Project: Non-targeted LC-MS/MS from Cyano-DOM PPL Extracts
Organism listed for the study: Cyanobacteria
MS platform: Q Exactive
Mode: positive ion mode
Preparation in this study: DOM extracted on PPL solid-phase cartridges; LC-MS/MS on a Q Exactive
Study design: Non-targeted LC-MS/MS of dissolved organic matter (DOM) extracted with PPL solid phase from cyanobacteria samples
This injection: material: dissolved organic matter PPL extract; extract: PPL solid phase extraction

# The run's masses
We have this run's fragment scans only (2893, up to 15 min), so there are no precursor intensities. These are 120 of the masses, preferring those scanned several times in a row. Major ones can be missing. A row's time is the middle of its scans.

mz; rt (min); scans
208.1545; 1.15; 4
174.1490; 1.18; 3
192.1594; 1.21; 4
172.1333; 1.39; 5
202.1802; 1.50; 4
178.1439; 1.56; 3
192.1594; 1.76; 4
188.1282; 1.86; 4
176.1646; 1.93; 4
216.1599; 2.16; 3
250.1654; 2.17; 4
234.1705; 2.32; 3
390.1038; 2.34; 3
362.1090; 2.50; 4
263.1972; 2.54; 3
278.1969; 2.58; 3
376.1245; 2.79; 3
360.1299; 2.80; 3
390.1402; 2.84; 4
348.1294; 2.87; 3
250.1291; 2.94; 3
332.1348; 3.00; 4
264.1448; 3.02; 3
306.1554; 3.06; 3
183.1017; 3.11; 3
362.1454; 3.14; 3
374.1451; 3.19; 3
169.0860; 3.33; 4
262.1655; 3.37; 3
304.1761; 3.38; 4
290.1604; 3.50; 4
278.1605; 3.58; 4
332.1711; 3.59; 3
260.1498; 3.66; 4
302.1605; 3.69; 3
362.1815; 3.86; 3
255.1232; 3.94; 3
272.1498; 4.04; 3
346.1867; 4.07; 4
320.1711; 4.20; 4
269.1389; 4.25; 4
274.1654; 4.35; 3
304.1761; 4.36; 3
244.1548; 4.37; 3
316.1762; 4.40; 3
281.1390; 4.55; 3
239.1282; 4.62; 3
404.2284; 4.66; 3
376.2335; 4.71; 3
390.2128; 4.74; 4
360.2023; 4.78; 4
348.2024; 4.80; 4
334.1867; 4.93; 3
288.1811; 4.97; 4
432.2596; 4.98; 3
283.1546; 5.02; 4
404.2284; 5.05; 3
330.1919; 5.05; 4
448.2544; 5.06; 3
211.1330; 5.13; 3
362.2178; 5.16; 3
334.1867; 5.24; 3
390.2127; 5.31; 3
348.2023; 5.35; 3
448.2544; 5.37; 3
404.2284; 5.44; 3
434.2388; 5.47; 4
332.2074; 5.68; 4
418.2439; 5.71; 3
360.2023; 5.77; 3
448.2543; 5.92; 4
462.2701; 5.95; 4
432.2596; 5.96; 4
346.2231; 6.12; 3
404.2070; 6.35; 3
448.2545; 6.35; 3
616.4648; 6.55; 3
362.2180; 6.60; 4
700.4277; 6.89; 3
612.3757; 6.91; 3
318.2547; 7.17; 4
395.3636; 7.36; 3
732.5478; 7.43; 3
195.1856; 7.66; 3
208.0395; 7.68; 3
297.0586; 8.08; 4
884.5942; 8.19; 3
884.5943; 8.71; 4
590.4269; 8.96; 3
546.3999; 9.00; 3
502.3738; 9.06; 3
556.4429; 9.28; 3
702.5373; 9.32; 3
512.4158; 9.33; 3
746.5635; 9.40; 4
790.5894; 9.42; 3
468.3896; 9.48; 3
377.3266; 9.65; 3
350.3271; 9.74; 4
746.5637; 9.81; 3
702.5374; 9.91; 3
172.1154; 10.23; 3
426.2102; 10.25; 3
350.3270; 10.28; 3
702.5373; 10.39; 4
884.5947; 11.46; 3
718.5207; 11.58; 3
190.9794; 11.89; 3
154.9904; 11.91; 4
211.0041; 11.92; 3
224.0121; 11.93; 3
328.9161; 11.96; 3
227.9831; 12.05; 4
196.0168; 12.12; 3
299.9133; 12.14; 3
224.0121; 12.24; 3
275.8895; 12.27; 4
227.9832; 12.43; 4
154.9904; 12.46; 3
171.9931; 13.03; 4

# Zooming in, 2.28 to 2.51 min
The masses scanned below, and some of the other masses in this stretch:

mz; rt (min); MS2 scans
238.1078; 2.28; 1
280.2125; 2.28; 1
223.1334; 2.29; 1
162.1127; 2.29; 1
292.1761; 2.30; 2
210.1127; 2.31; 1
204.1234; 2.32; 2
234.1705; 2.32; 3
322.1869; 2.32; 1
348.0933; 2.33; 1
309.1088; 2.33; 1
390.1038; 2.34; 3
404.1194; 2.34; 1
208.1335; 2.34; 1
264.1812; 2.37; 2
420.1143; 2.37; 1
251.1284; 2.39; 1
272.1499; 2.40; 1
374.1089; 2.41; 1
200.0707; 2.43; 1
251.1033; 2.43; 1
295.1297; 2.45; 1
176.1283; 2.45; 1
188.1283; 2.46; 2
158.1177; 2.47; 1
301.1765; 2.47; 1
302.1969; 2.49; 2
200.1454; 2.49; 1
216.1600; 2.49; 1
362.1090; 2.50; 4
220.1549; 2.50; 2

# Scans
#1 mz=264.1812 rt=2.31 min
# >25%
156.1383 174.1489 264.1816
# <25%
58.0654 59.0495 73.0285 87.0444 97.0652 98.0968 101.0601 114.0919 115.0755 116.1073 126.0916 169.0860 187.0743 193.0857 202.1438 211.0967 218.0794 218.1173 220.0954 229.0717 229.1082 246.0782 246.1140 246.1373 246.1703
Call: Ion formula probably C12H26NO5+.

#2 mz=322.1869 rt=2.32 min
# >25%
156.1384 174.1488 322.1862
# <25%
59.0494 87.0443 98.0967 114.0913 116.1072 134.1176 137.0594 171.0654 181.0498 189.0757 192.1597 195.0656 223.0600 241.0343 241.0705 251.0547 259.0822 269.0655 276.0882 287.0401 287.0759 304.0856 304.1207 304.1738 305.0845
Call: Ion formula probably C14H28NO7+.

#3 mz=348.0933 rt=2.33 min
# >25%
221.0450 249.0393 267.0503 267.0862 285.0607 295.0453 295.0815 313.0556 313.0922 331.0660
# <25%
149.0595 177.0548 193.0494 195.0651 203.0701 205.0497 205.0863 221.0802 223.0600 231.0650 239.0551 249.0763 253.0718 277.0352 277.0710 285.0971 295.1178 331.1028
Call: C13H18NO10+; most likely C13H14O10 as [M+NH4]+. No structure assigned. Likely class: Carboxylic acids and derivatives.

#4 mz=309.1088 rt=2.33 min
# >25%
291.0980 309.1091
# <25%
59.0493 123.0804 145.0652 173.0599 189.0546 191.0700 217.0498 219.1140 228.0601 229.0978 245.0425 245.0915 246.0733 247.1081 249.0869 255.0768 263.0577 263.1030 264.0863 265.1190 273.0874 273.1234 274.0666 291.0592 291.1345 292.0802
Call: C14H17N2O6+; most likely C14H16N2O6 as [M+H]+. No structure assigned.

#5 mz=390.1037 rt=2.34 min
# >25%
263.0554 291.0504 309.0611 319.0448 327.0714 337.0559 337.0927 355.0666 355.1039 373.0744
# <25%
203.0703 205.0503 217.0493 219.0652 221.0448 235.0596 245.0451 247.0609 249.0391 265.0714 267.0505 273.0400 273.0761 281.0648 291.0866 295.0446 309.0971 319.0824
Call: C15H20NO11+; most likely C15H16O11 as [M+NH4]+. No structure assigned.

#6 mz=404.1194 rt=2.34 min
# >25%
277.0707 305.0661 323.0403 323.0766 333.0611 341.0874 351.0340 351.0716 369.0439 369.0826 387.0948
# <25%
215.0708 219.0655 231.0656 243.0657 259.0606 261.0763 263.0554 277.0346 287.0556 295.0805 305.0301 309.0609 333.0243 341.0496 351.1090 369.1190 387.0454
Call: Reads as metal adduct ion.

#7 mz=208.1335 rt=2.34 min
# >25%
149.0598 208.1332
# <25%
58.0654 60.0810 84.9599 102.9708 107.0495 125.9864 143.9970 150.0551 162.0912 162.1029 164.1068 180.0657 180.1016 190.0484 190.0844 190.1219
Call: The ion is C12H18NO2+.

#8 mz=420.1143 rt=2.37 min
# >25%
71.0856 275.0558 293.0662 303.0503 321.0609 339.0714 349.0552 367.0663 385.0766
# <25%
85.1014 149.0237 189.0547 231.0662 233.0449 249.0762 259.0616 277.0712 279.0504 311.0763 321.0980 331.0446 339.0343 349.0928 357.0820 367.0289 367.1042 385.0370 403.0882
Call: The ion is C16H22NO12+.

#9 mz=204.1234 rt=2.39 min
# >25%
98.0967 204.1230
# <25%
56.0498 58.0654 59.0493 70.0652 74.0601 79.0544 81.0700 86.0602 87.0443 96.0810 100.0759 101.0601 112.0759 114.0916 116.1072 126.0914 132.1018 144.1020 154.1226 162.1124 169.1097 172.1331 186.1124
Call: The ion is C9H18NO4+.

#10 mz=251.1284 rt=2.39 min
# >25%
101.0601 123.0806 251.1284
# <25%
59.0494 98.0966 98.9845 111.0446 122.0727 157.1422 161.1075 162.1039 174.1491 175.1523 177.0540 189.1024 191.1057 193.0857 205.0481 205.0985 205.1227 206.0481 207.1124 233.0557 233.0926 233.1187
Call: C14H19O4+; most likely C14H18O4 as [M+H]+. No structure assigned.

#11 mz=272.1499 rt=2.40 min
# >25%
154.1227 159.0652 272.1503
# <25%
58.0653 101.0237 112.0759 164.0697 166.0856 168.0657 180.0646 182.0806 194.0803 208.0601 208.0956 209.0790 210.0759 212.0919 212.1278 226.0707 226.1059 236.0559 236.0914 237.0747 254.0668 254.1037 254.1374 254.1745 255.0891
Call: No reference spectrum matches. Formula candidates: C13H22NO5+, score 0.83. Top candidate: [M+H]+ of C13H21NO5. Mass differences fit C2H4O2 to 212.1278. Low-mass fragments fit 168.0657 C8H10NO3+, 112.0759 C6H10NO+, 101.0237 C4H5O3+, 58.0653 C3H8N+.

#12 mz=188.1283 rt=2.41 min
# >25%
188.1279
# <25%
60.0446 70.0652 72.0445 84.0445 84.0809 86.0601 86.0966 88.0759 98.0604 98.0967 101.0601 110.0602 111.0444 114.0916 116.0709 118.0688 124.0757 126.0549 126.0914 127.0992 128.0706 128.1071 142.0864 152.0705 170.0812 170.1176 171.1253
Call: The ion is C9H18NO3+.

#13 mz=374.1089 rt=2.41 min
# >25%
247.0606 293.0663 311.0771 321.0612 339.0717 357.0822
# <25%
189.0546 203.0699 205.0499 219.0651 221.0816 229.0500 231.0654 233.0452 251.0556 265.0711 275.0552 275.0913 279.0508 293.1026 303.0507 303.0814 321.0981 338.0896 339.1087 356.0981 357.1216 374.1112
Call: C15H20NO10+; most likely C15H16O10 as [M+NH4]+. No structure assigned.

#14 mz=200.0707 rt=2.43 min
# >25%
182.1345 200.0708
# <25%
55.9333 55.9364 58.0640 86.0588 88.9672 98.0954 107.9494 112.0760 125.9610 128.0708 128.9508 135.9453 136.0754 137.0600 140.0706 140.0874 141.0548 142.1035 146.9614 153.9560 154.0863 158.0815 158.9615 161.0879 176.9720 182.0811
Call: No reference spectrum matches. Formula: undetermined.

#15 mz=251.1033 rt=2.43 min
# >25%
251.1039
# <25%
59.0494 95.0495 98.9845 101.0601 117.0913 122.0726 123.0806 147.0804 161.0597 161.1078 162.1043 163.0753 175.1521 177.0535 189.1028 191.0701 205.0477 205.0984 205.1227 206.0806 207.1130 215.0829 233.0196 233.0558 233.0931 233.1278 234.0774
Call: C12H15N2O4+; most likely C12H14N2O4 as [M+H]+. No structure assigned.

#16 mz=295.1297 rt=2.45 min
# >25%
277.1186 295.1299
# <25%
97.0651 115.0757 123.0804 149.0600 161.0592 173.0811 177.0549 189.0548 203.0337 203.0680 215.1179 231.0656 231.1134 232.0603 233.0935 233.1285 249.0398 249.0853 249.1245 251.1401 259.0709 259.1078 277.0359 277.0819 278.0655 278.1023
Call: The ion is C14H19N2O5+.

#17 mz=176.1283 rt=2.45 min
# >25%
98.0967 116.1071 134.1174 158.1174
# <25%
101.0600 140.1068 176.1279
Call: C8H18NO3+; most likely C8H17NO3 as [M+H]+. No structure assigned.
Chance of each structure for C8H17NO3 [M+H]+:
0.12 N,N-bis(2-hydroxypropyl)acetamide, CC(=O)N(CC(C)O)CC(C)O
0.88 other

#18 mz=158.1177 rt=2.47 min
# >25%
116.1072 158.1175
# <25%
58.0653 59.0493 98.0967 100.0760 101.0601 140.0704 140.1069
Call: Comes out with scan 17, and the two masses fit one molecule, C8H17NO3, as [M+H]+ there and [M+H-H2O]+ here. The ion is then C8H16NO2+.

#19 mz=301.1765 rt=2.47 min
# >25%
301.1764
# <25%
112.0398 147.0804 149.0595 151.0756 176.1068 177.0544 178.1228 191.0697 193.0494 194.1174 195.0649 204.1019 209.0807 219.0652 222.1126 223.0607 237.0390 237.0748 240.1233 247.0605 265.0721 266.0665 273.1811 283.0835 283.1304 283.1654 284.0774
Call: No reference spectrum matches. Formula candidates: C14H25N2O5+, score 0.86. Top candidate: [M+H]+ of C14H24N2O5. Mass differences fit H2O to 283.1654, CO to 273.1811. Low-mass fragments fit 112.0398 C5H6NO2+.

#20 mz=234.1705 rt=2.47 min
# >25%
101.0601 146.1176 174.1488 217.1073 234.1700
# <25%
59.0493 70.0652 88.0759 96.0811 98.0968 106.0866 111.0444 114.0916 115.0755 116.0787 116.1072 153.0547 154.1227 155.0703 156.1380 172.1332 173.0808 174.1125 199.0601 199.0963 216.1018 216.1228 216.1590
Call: C11H24NO4+; most likely C11H23NO4 as [M+H]+. No structure assigned. Likely class: Carboxylic acids and derivatives.

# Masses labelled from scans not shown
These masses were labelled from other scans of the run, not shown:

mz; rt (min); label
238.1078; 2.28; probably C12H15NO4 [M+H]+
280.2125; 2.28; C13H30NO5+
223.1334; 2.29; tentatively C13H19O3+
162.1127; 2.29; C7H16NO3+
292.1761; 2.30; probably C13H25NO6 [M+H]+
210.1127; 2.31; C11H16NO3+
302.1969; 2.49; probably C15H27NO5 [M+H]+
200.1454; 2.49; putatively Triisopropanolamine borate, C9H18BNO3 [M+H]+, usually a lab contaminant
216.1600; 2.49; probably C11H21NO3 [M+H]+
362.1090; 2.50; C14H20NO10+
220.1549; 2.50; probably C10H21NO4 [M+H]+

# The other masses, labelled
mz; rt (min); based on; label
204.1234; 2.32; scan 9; C9H18NO4+
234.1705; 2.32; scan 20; probably C11H23NO4 [M+H]+
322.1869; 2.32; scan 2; tentatively C14H28NO7+
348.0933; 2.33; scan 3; probably C13H14O10 [M+NH4]+
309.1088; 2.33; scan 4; probably C14H16N2O6 [M+H]+
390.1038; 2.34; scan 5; probably C15H16O11 [M+NH4]+
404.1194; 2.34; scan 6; probably a metal adduct ion
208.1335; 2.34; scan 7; C12H18NO2+
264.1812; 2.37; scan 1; tentatively C12H26NO5+
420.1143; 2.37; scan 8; C16H22NO12+
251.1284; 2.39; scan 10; probably C14H18O4 [M+H]+
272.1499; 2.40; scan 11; no label
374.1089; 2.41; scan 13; probably C15H16O10 [M+NH4]+
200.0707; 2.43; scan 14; no label
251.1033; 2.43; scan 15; probably C12H14N2O4 [M+H]+
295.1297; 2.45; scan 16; C14H19N2O5+
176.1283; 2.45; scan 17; probably C8H17NO3 [M+H]+
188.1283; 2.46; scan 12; C9H18NO3+
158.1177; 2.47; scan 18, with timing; probably [M+H-H2O]+ of the molecule that gives 176.1283 (C8H17NO3)
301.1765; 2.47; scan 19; no label

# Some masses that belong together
- At 2.45 min, 2 masses probably come from one molecule, C8H17NO3: 176.1283 [M+H]+ and 158.1177 [M+H-H2O]+.